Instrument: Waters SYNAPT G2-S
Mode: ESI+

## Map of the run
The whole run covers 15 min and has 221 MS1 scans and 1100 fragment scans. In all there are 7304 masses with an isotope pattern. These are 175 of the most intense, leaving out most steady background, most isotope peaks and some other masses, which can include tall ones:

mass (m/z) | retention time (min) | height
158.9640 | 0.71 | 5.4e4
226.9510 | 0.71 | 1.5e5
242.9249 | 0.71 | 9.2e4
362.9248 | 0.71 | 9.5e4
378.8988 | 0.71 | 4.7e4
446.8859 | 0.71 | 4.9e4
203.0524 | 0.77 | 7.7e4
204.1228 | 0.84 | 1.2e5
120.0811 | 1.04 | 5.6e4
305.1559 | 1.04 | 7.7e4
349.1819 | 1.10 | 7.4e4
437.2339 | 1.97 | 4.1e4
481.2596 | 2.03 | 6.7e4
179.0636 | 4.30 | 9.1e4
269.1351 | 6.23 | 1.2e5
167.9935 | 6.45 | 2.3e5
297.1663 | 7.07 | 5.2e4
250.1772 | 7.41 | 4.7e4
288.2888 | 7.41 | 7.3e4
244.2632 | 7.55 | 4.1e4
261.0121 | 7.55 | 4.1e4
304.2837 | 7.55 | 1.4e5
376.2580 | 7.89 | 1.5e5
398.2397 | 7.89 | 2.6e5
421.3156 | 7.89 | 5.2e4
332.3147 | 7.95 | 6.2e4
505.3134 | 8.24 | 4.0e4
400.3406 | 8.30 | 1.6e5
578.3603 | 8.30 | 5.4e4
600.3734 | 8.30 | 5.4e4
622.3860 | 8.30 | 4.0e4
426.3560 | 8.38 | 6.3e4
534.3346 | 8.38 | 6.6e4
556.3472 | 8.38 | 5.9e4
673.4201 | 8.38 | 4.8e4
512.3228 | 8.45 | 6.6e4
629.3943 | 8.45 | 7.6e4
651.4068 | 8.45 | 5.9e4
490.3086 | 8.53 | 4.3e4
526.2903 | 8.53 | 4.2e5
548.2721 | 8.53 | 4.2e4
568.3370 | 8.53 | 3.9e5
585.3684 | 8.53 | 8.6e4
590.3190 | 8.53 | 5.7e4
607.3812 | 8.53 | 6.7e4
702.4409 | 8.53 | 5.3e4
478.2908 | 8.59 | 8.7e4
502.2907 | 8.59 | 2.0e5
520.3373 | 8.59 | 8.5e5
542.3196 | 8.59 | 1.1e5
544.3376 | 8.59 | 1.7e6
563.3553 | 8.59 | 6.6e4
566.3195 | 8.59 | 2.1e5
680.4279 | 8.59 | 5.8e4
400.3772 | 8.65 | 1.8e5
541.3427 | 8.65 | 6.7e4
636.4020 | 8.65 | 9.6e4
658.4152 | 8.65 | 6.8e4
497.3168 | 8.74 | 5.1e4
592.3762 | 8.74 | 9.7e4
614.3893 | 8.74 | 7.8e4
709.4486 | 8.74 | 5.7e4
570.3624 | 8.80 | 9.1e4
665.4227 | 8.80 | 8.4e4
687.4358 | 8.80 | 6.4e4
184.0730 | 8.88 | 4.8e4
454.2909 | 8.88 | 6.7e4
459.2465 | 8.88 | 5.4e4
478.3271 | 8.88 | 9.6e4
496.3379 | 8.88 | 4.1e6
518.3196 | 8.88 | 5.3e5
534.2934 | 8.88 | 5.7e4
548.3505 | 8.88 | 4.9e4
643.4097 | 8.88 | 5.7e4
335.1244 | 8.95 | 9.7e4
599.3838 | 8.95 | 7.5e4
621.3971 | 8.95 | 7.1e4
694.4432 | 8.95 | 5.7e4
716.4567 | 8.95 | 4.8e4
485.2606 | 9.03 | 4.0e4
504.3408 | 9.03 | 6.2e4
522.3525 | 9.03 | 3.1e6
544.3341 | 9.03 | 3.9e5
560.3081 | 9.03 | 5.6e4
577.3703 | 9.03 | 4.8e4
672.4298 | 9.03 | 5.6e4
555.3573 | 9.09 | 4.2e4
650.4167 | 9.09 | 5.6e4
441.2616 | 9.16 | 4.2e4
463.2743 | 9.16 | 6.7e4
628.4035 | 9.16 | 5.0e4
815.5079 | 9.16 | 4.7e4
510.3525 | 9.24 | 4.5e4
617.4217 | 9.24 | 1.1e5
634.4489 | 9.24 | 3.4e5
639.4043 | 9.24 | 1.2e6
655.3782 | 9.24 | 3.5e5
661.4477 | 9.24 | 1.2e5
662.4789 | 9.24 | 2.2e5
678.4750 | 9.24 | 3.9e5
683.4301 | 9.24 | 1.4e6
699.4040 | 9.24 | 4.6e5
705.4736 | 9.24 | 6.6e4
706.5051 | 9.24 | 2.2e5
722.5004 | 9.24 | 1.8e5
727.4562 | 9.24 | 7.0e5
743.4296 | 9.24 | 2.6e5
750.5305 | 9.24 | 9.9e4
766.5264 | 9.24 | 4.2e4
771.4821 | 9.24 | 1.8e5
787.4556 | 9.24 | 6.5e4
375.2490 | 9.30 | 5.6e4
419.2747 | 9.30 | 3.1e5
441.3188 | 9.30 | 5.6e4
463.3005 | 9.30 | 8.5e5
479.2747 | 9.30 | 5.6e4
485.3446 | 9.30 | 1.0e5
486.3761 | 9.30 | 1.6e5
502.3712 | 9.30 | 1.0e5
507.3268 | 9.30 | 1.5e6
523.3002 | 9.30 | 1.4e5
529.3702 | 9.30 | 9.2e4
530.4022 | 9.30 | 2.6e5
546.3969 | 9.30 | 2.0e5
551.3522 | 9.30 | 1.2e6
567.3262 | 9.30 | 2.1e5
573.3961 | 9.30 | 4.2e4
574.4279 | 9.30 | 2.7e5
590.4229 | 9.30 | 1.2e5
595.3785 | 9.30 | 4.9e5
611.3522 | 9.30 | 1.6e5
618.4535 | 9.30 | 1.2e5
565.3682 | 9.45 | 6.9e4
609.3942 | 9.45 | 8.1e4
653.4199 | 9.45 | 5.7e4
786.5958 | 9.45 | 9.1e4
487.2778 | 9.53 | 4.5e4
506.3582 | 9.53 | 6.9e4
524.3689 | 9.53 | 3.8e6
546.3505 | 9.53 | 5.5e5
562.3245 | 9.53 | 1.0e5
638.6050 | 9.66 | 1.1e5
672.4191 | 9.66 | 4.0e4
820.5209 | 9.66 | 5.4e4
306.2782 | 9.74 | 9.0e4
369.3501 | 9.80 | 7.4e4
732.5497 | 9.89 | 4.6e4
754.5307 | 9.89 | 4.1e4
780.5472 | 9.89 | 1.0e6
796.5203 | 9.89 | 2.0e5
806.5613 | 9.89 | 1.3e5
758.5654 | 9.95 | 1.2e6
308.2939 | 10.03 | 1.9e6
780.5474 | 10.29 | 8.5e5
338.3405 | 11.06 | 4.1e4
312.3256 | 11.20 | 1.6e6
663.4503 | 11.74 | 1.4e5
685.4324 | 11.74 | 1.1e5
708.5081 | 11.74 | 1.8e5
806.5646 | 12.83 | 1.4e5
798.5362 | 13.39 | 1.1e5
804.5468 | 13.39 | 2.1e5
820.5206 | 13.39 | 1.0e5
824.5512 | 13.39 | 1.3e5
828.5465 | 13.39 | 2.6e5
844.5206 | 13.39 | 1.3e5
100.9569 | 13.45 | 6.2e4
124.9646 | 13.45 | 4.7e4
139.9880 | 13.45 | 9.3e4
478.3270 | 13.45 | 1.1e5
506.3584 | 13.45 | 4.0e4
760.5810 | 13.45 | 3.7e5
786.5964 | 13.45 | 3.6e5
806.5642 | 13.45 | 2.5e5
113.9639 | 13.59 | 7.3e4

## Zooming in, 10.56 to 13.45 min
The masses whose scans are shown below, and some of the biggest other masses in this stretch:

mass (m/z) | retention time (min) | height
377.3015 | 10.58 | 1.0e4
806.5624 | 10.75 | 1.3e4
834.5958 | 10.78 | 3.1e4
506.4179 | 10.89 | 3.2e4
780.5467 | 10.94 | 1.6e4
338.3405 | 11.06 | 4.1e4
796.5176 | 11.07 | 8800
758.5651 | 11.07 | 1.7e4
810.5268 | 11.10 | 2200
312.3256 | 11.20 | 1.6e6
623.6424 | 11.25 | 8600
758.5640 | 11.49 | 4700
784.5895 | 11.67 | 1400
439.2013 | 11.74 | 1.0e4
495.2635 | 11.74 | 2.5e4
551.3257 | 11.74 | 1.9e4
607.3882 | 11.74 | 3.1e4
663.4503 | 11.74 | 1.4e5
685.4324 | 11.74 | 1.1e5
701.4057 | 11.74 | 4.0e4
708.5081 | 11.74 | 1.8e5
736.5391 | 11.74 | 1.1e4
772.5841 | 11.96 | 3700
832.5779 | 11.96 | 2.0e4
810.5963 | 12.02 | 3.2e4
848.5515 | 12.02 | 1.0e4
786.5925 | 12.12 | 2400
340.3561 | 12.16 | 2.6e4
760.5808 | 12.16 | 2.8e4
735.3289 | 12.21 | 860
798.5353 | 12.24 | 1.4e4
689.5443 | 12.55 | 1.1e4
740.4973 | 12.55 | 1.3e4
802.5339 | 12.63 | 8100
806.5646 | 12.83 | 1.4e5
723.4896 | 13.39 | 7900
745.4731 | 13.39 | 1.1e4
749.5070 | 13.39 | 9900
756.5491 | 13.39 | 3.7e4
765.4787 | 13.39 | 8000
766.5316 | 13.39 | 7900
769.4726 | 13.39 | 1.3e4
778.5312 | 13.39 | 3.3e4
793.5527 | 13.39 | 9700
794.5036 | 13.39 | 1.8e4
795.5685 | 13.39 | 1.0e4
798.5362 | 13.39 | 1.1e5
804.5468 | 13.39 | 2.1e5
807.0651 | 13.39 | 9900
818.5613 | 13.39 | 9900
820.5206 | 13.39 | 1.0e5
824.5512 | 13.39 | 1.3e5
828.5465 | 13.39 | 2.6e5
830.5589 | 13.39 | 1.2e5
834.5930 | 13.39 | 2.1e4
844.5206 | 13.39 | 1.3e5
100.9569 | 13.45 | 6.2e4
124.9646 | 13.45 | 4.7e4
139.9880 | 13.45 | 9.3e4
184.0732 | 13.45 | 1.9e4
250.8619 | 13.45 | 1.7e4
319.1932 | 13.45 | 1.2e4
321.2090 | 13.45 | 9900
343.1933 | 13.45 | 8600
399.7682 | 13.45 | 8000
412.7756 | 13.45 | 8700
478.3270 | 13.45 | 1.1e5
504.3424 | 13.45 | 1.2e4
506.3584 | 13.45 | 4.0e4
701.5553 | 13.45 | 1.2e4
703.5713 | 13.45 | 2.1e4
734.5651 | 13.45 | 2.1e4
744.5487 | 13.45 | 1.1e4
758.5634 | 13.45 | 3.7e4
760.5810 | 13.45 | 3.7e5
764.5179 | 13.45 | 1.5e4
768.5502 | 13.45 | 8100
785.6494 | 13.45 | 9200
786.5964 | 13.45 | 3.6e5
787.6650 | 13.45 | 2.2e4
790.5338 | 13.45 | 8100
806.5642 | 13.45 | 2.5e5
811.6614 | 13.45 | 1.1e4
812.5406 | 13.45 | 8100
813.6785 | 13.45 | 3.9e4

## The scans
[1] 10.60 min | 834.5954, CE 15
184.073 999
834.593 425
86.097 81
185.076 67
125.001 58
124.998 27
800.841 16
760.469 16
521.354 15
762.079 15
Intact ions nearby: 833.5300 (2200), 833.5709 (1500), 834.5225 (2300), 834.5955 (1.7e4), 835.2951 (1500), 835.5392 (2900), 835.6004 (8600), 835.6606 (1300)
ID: Composition C46H86NNaO8P+; not identified further. Confidence 0.97. Likely class: Glycerophospholipids. Another ion of the same compound would help confirm this.
Peak assignments:
m/z 86.097 C5H12N+
m/z 834.593 precursor

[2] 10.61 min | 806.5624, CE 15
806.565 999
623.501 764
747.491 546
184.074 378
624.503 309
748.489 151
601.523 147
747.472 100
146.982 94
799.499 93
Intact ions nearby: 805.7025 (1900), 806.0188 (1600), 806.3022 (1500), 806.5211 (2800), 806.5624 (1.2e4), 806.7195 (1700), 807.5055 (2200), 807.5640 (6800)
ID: A weak lead: PC 38:6, C46H80NO8P, [M+H]+. Confidence 0.58. The spectrum may be mixed.
Peak assignments:
m/z 184.074 C5H15NO4P+
m/z 748.489 C42H71NO8P+ (loss of C4H10)
m/z 806.565 precursor

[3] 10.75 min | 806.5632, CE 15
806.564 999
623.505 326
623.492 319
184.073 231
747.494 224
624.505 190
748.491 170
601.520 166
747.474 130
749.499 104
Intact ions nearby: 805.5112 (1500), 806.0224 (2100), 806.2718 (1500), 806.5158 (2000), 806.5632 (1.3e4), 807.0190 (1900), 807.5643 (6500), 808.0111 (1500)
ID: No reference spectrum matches. No formula scored well. Mass differences fit C3H9N to 747.494. The spectrum may be mixed.

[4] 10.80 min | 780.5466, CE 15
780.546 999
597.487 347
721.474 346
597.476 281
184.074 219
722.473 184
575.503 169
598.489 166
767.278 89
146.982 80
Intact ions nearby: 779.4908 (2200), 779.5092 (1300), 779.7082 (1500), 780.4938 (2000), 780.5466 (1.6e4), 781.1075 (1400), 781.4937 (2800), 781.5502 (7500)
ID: Likely the lipid PC 34:2 (C42H80NO8P, [M+Na]+). Confidence 0.88. The spectrum may be mixed.
Peak assignments:
m/z 146.982 C2H5NaO4P+
m/z 721.474 C39H71NaO8P+ (loss of C3H9N)
m/z 722.473 C38H70NNaO8P+ (loss of C4H10)
m/z 780.546 precursor

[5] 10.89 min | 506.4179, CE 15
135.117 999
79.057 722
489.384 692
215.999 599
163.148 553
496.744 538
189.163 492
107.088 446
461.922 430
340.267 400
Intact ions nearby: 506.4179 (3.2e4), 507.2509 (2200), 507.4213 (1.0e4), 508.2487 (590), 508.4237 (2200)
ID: Best ion formula, uncertain: C31H56NO4+. Some main peaks are unassigned, so the spectrum may be mixed.

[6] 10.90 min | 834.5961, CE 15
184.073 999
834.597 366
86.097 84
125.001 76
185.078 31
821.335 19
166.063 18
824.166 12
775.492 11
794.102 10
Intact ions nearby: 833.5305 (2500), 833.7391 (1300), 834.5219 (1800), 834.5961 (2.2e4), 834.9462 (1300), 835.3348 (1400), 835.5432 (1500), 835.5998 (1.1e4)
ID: Lipid PC 40:6 (C48H84NO8P, [M+H]+); chains and positions are not fixed. Confidence 0.98.
Peak assignments:
m/z 86.097 C5H12N+
m/z 125.001 C2H6O4P+
m/z 184.073 C5H15NO4P+
m/z 834.597 precursor

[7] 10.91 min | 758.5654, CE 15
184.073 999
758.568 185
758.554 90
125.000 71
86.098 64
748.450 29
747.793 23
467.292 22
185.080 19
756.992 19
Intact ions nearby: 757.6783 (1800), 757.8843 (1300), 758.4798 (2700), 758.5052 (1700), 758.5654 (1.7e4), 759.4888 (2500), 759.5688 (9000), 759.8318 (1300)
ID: Lipid PC 34:2 (C42H80NO8P, [M+H]+); chains and positions are not fixed. Confidence 0.97.
Peak assignments:
m/z 86.098 C5H12N+
m/z 125.000 C2H6O4P+
m/z 184.073 C5H15NO4P+
m/z 758.568 precursor

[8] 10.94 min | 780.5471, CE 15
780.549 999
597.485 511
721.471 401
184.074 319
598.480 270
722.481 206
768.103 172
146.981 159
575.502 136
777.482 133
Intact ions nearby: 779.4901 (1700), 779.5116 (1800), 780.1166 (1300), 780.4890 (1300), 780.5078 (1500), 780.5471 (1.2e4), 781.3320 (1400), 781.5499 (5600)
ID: Likely the lipid PC 34:2 (C42H80NO8P, [M+Na]+). The spectrum may be mixed.

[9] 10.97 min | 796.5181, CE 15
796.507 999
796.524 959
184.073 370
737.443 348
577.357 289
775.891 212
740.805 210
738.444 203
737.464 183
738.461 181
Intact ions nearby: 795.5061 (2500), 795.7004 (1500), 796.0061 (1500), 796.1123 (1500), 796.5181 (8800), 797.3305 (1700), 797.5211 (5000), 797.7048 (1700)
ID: Best ion formula, uncertain: C42H80KNO8P+. Another ion of the same compound would help confirm this. The spectrum may be mixed.

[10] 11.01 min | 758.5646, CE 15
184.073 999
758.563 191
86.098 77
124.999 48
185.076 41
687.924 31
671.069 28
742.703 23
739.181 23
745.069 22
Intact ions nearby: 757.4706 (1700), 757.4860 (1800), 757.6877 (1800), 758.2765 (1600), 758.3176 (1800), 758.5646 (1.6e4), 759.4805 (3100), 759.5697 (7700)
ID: Lipid PC 34:2 (C42H80NO8P, [M+H]+); chains and positions are not fixed. This scan alone may not settle the call. Confidence 0.92. The spectrum may be mixed.
Peak assignments:
m/z 86.098 C5H12N+
m/z 124.999 C2H6O4P+
m/z 184.073 C5H15NO4P+
m/z 758.563 precursor

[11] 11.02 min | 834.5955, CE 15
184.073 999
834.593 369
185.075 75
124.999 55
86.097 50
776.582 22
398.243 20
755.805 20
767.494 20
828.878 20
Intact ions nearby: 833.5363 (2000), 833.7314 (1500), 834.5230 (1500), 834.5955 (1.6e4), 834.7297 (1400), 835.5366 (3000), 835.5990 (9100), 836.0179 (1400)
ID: Lipid PC 40:6 (C48H84NO8P, [M+H]+); chains and positions are not fixed. Confidence 0.95.
Peak assignments:
m/z 86.097 C5H12N+
m/z 124.999 C2H6O4P+
m/z 184.073 C5H15NO4P+
m/z 834.593 precursor

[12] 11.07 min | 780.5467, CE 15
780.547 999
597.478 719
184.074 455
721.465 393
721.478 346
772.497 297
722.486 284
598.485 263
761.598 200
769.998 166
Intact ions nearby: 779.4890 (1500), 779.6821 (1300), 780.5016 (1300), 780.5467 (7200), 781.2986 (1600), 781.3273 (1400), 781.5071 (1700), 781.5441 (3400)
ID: Best ion formula, uncertain: C42H80NNaO8P+. This scan alone may not settle the call. The spectrum may be mixed.

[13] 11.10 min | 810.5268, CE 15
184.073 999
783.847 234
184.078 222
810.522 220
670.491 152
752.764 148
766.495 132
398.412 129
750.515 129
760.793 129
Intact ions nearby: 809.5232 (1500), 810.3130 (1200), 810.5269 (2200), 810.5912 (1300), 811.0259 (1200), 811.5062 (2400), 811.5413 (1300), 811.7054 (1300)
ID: Best ion formula, uncertain: C44H77NO10P+. The spectrum may be mixed.

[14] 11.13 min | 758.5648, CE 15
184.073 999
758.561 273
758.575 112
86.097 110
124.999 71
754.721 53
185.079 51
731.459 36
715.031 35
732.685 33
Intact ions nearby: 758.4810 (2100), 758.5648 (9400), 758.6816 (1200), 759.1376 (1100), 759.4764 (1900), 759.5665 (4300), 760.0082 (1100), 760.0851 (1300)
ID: A weak lead: PC 34:2, C42H80NO8P, [M+H]+. This scan alone may not settle the call. Confidence 0.50. The spectrum may be mixed.
Peak assignments:
m/z 86.097 C5H12N+
m/z 124.999 C2H6O4P+
m/z 184.073 C5H15NO4P+
m/z 758.575 precursor

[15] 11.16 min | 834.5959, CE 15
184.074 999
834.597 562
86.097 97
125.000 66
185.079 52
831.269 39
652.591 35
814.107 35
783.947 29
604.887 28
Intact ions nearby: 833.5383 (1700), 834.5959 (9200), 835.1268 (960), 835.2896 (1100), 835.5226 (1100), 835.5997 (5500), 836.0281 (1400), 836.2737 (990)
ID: Lipid PC 40:6 (C48H84NO8P, [M+H]+); chains and positions are not fixed. This scan alone may not settle the call. Confidence 0.91. The spectrum may be mixed.
Peak assignments:
m/z 86.097 C5H12N+
m/z 125.000 C2H6O4P+
m/z 184.074 C5H15NO4P+
m/z 834.597 precursor

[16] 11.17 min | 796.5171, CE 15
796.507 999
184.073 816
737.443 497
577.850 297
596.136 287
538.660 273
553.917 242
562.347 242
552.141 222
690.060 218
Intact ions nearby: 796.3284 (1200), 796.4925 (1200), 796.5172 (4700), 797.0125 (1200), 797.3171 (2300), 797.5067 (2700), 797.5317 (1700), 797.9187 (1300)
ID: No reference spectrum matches. No formula scored well. Mass differences fit C3H9N to 737.443. The spectrum may be mixed.

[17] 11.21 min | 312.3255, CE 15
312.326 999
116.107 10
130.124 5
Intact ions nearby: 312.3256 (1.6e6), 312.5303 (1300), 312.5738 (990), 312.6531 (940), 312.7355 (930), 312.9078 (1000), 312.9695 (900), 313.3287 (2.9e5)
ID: Ion C20H42NO+, likely [M+H]+ of C20H41NO; structure open. Confidence 0.84. Likely class: Fatty Acyls. This scan alone may not settle the call.
Peak assignments:
m/z 116.107 C6H14NO+ (loss of C14H28)
m/z 130.124 C7H16NO+ (loss of C13H26)
m/z 312.326 precursor
Chance of each structure for C20H41NO [M+H]+:
0.30 N,N-dimethyloctadecanamide, CCCCCCCCCCCCCCCCCC(=O)N(C)C
0.70 other

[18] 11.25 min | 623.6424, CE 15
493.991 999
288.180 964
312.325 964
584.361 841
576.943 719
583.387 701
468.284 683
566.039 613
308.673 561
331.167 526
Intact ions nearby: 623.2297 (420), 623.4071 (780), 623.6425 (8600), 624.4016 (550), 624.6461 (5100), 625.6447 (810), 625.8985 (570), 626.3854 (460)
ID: Best ion formula, uncertain: C40H83N2O2+. This scan alone may not settle the call. Some main peaks are unassigned, so the spectrum may be mixed.

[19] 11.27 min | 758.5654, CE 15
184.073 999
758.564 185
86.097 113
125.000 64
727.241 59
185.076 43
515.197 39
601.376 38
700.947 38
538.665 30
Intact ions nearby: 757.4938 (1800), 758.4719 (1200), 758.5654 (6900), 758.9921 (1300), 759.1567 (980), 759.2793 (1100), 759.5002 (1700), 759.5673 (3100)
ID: Lipid PC 34:2 (C42H80NO8P, [M+H]+); chains and positions are not fixed. This scan alone may not settle the call. Confidence 0.90. The spectrum may be mixed.
Peak assignments:
m/z 86.097 C5H12N+
m/z 125.000 C2H6O4P+
m/z 184.073 C5H15NO4P+
m/z 758.564 precursor

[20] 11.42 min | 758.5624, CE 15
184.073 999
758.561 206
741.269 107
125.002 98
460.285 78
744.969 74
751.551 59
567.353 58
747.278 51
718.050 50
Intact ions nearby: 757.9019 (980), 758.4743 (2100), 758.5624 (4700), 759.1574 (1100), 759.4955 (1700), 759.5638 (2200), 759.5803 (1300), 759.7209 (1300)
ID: Ion C42H81NO8P+, likely [M+H]+ of C42H80NO8P; structure open. Confidence 0.74. Likely class: Glycerophospholipids. The spectrum may be mixed.
Peak assignments:
m/z 184.073 C5H15NO4P+
m/z 460.285 C23H43NO6P+

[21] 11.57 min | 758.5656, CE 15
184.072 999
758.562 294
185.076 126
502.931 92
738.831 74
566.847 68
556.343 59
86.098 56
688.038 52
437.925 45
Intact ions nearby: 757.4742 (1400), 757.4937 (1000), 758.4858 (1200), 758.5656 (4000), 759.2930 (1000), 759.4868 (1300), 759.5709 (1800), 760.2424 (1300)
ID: Ion C42H81NO8P+, likely [M+H]+ of C42H80NO8P; structure open. Confidence 0.74. Likely class: Glycerophospholipids. The spectrum may be mixed.
Peak assignments:
m/z 184.072 C5H15NO4P+
m/z 758.562 precursor

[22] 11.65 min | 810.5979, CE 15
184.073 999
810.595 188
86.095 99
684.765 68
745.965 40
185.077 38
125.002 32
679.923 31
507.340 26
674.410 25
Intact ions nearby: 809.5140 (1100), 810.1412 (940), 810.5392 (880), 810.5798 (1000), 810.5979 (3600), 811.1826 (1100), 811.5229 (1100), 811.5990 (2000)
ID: Ion C46H85NO8P+, likely [M+H]+ of C46H84NO8P; structure open. This scan alone may not settle the call. Confidence 0.88. The spectrum may be mixed.
Peak assignments:
m/z 184.073 C5H15NO4P+
m/z 810.595 precursor

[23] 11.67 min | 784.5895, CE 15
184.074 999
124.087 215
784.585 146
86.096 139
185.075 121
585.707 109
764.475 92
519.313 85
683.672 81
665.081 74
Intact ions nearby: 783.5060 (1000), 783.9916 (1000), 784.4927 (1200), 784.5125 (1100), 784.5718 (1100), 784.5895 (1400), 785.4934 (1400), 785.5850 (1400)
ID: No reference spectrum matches. No formula scored well. The spectrum may be mixed.

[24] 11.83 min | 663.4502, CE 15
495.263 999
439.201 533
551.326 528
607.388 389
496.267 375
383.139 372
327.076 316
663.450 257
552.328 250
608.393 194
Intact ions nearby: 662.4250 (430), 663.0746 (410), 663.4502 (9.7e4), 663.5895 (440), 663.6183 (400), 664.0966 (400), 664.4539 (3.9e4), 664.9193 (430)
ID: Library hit: Tris(2,4-di-tert-butylphenyl)phosphate; C42H63O4P; [M+H]+; CC(C)(C)c1ccc(OP(=O)(Oc2ccc(C(C)(C)C)cc2C(C)(C)C)Oc2ccc(C(C)(C)C)cc2C(C)(C)C)c(C(C)(C)C)c1.
Peak assignments:
m/z 327.076 C18H16O4P+
m/z 383.139 C22H24O4P+
m/z 439.201 C26H32O4P+
m/z 495.263 C30H40O4P+ (loss of C12H24)
m/z 551.326 C34H48O4P+ (loss of C8H16)
m/z 607.388 C38H56O4P+ (loss of C4H8)
m/z 663.450 precursor

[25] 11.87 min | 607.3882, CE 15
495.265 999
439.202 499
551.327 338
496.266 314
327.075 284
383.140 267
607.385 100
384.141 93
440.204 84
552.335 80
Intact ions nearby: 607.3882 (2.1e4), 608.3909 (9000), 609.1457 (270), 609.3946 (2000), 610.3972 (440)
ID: Elutes with scan 24, which has this ion among its fragments, so it may be a piece formed before the scan. Going by this scan only: Ion C38H56O4P+, likely [M+H]+ of C38H55O4P; structure open. Confidence 0.82.
Peak assignments:
m/z 383.140 C22H24O4P+
m/z 439.202 C26H32O4P+ (loss of C12H24)
m/z 495.265 C30H40O4P+ (loss of C8H16)
m/z 551.327 C34H48O4P+ (loss of C4H8)
m/z 607.385 precursor
Chance of each structure for C38H55O4P [M+H]+:
0.20 CC(C)(C)c1ccc(OP(=O)(Oc2ccc(C(C)(C)C)cc2C(C)(C)C)Oc2ccc(C(C)(C)C)cc2C(C)(C)C)cc1 (in silico)
0.80 other

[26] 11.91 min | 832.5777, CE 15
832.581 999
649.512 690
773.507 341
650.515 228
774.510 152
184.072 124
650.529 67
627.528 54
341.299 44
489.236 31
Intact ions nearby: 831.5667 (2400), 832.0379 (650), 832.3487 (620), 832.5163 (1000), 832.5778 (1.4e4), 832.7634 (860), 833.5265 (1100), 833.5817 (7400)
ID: This mass peaks at the same time as that of scan 22, and together they fit one molecule, C46H84NO8P, as [M+H]+ there and [M+Na]+ here. So this ion is probably C46H84NNaO8P+.
Peak assignments:
m/z 489.236 C25H39NaO6P+
m/z 773.507 C43H75NaO8P+ (loss of C3H9N)
m/z 832.581 precursor

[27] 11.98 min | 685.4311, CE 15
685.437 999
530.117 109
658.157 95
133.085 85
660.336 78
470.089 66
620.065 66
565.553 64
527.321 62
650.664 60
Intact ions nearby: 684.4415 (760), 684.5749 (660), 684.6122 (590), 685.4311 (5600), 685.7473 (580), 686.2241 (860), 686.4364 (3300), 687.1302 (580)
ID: Comes out with scan 24, and the two masses fit one molecule, C42H63O4P, as [M+H]+ there and [M+Na]+ here. So this ion is probably C42H63NaO4P+.

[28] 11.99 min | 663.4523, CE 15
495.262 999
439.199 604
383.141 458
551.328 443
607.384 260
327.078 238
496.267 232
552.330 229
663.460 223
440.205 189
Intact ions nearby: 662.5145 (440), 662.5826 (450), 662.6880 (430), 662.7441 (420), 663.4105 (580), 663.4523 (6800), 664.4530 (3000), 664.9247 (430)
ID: Composition C42H64O4P+; not identified further. This scan alone may not settle the call. The spectrum may be mixed.

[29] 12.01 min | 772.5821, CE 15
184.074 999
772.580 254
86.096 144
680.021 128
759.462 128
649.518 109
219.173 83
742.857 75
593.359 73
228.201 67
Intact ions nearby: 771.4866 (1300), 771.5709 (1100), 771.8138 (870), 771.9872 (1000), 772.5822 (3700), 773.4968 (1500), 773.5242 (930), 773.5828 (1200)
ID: Best ion formula, uncertain: C43H83NO8P+. The spectrum may be mixed.
Peak assignments:
m/z 86.096 C5H12N+
m/z 184.074 C5H15NO4P+
m/z 649.518 C36H74O7P+ (loss of C7H9NO)
m/z 772.580 precursor

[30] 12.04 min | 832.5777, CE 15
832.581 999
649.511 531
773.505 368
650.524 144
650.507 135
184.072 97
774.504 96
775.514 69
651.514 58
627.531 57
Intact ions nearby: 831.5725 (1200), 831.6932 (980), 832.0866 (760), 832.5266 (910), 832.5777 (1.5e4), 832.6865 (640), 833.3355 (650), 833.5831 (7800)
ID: This mass peaks at the same time as that of scan 22, and together they fit one molecule, C46H84NO8P, as [M+H]+ there and [M+Na]+ here. So this ion is probably C46H84NNaO8P+.
Peak assignments:
m/z 773.505 C43H75NaO8P+ (loss of C3H9N)
m/z 774.504 C42H74NNaO8P+ (loss of C4H10)
m/z 775.514 C42H75NNaO8P+•
m/z 832.581 precursor

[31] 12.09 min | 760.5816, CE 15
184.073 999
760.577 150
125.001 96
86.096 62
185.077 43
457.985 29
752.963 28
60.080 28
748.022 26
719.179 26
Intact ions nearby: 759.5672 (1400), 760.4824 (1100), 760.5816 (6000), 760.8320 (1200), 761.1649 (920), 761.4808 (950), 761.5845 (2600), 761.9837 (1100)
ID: Likely the lipid PC 34:1 (C42H82NO8P, [M+H]+). Confidence 0.88. The spectrum may be mixed.
Peak assignments:
m/z 86.096 C5H12N+
m/z 125.001 C2H6O4P+
m/z 184.073 C5H15NO4P+

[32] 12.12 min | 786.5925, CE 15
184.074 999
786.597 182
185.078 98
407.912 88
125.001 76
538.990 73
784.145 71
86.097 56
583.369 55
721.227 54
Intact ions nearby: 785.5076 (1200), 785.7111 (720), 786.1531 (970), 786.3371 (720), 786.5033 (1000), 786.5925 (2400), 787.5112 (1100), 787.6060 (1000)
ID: Best ion formula, uncertain: C44H85NO8P+. This scan alone may not settle the call. Confidence 0.87. The spectrum may be mixed.
Peak assignments:
m/z 86.097 C5H12N+
m/z 125.001 C2H6O4P+
m/z 184.074 C5H15NO4P+
m/z 786.597 precursor

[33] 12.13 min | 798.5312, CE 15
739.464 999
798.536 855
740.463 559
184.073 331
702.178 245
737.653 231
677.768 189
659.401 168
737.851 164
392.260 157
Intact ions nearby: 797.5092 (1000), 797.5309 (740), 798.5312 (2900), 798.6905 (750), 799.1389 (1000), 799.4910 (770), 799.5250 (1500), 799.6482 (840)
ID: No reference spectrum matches. No formula scored well. Mass differences fit C3H9N to 739.464. The spectrum may be mixed.

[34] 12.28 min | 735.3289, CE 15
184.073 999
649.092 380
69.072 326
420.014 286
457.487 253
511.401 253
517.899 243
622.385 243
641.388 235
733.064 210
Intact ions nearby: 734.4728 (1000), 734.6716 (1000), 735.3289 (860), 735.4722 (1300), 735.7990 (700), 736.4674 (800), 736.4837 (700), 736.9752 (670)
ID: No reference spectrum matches. No formula scored well. The spectrum may be mixed.

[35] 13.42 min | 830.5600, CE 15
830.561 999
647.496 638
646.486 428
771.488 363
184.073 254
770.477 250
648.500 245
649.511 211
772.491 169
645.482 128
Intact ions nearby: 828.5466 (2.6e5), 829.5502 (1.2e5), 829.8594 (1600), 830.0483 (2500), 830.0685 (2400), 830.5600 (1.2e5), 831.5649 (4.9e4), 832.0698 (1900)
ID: Likely the lipid PC 38:6 (C46H80NO8P, [M+Na]+). What was isolated is the M+2 isotope of that ion. Confidence 0.80.

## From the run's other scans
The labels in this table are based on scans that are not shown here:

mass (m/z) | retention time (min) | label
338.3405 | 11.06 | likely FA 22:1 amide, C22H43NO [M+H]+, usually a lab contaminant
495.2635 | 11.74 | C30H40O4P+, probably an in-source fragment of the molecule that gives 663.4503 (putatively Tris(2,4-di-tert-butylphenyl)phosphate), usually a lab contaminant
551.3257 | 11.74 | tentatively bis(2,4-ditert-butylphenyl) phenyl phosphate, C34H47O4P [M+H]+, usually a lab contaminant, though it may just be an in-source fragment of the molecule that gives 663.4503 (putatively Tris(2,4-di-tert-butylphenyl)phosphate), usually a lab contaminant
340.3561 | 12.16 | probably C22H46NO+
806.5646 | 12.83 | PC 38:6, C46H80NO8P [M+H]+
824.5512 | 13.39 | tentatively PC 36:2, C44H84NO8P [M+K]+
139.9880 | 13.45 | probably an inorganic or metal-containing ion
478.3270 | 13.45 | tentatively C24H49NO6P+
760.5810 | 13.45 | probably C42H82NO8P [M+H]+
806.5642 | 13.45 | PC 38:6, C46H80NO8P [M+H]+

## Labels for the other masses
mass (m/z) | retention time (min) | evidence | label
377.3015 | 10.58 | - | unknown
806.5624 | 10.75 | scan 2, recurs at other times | tentatively PC 38:6, C46H80NO8P [M+H]+ (the spectrum may be mixed) (perhaps background, or a peak's tail)
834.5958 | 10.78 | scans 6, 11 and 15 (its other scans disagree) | PC 40:6, C48H84NO8P [M+H]+
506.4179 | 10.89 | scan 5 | tentatively C31H56NO4+ (the spectrum may be mixed)
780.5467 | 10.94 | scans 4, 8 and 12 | likely PC 34:2, C42H80NO8P [M+Na]+ (the spectrum may be mixed)
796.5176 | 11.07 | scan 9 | tentatively C42H80KNO8P+ (the spectrum may be mixed)
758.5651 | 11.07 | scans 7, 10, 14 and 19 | PC 34:2, C42H80NO8P [M+H]+
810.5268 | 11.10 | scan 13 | tentatively C44H77NO10P+ (the spectrum may be mixed)
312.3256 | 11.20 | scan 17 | probably C20H41NO [M+H]+
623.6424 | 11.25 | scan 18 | tentatively C40H83N2O2+ (the spectrum may be mixed)
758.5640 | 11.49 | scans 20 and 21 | probably C42H80NO8P [M+H]+ (the spectrum may be mixed)
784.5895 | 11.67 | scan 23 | unknown
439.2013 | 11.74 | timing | probably an in-source fragment of the molecule that gives 663.4503 (putatively Tris(2,4-di-tert-butylphenyl)phosphate), usually a lab contaminant
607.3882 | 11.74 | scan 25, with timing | C38H56O4P+, probably an in-source fragment of the molecule that gives 663.4503 (putatively Tris(2,4-di-tert-butylphenyl)phosphate), usually a lab contaminant
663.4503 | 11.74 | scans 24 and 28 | putatively Tris(2,4-di-tert-butylphenyl)phosphate, C42H63O4P [M+H]+, usually a lab contaminant
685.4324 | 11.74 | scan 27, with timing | probably [M+Na]+ of the molecule that gives 663.4503 (putatively Tris(2,4-di-tert-butylphenyl)phosphate), usually a lab contaminant
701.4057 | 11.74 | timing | probably [M+K]+ of the molecule that gives 663.4503 (putatively Tris(2,4-di-tert-butylphenyl)phosphate), usually a lab contaminant
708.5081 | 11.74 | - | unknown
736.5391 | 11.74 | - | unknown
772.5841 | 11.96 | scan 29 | tentatively C43H83NO8P+ (the spectrum may be mixed)
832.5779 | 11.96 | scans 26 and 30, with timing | probably [M+Na]+ of the molecule that gives 810.5963 (C46H84NO8P)
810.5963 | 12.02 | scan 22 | probably C46H84NO8P [M+H]+ (the spectrum may be mixed)
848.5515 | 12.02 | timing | probably [M+K]+ of the molecule that gives 810.5963 (C46H84NO8P)
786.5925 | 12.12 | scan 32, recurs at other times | tentatively C44H85NO8P+ (the spectrum may be mixed) (perhaps background, or a peak's tail)
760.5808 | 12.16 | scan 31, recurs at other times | likely PC 34:1, C42H82NO8P [M+H]+ (the spectrum may be mixed) (perhaps background, or a peak's tail)
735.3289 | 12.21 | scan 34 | unknown
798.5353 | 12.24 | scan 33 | unknown
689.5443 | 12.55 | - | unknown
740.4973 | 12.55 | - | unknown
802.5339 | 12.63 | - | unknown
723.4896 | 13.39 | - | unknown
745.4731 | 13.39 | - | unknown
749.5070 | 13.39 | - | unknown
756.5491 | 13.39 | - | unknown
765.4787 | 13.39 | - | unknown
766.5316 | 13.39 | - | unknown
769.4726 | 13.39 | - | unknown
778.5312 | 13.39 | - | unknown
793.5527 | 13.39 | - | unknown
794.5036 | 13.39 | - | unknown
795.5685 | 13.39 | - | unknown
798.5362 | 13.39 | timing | probably [M+K]+ of the molecule that gives 760.5810 (C42H82NO8P)
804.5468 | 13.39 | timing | probably [M+2Na-H]+ of the molecule that gives 760.5810 (C42H82NO8P)
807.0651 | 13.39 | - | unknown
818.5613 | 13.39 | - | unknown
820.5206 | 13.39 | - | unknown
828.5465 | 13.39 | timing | probably [M+Na]+ of the molecule that gives 806.5642 (PC 38:6)
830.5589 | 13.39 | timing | probably [M+2Na-H]+ of the molecule that gives 824.5512 (tentatively PC 36:2)
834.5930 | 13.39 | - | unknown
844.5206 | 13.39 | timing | probably [M+K]+ of the molecule that gives 806.5642 (PC 38:6)
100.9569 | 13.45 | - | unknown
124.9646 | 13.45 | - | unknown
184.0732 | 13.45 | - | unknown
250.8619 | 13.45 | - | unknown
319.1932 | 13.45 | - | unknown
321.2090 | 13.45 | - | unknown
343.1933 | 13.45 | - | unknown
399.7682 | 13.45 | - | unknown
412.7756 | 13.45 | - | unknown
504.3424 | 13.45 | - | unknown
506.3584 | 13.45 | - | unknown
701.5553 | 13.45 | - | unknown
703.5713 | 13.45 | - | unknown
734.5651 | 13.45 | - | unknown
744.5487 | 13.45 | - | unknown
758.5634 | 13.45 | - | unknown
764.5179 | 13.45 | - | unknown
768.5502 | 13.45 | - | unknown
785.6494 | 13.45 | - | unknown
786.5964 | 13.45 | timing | probably [M+H]+ of the molecule that gives 824.5512 (tentatively PC 36:2)
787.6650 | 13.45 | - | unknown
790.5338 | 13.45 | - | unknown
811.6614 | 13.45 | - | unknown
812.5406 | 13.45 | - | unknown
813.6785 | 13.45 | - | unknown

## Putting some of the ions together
- At 11.74 min, 6 masses probably come from one molecule, putatively Tris(2,4-di-tert-butylphenyl)phosphate (C42H63O4P), usually a lab contaminant: 663.4503 [M+H]+, 685.4324 [M+Na]+, 701.4057 [M+K]+, 439.2013 fragment, 495.2635 fragment and 607.3882 fragment.
- At 12.02 min, 3 masses probably come from one molecule, C46H84NO8P: 810.5963 [M+H]+, 832.5779 [M+Na]+ and 848.5515 [M+K]+.
- At 13.39 min, 3 masses probably come from one molecule, tentatively PC 36:2 (C44H84NO8P): 824.5512 [M+K]+, 786.5964 [M+H]+ and 830.5589 [M+2Na-H]+.
- At 13.45 min, 3 masses probably come from one molecule, PC 38:6 (C46H80NO8P): 806.5642 [M+H]+, 828.5465 [M+Na]+ and 844.5206 [M+K]+.
- At 13.45 min, 3 masses probably come from one molecule, C42H82NO8P: 760.5810 [M+H]+, 798.5362 [M+K]+ and 804.5468 [M+2Na-H]+.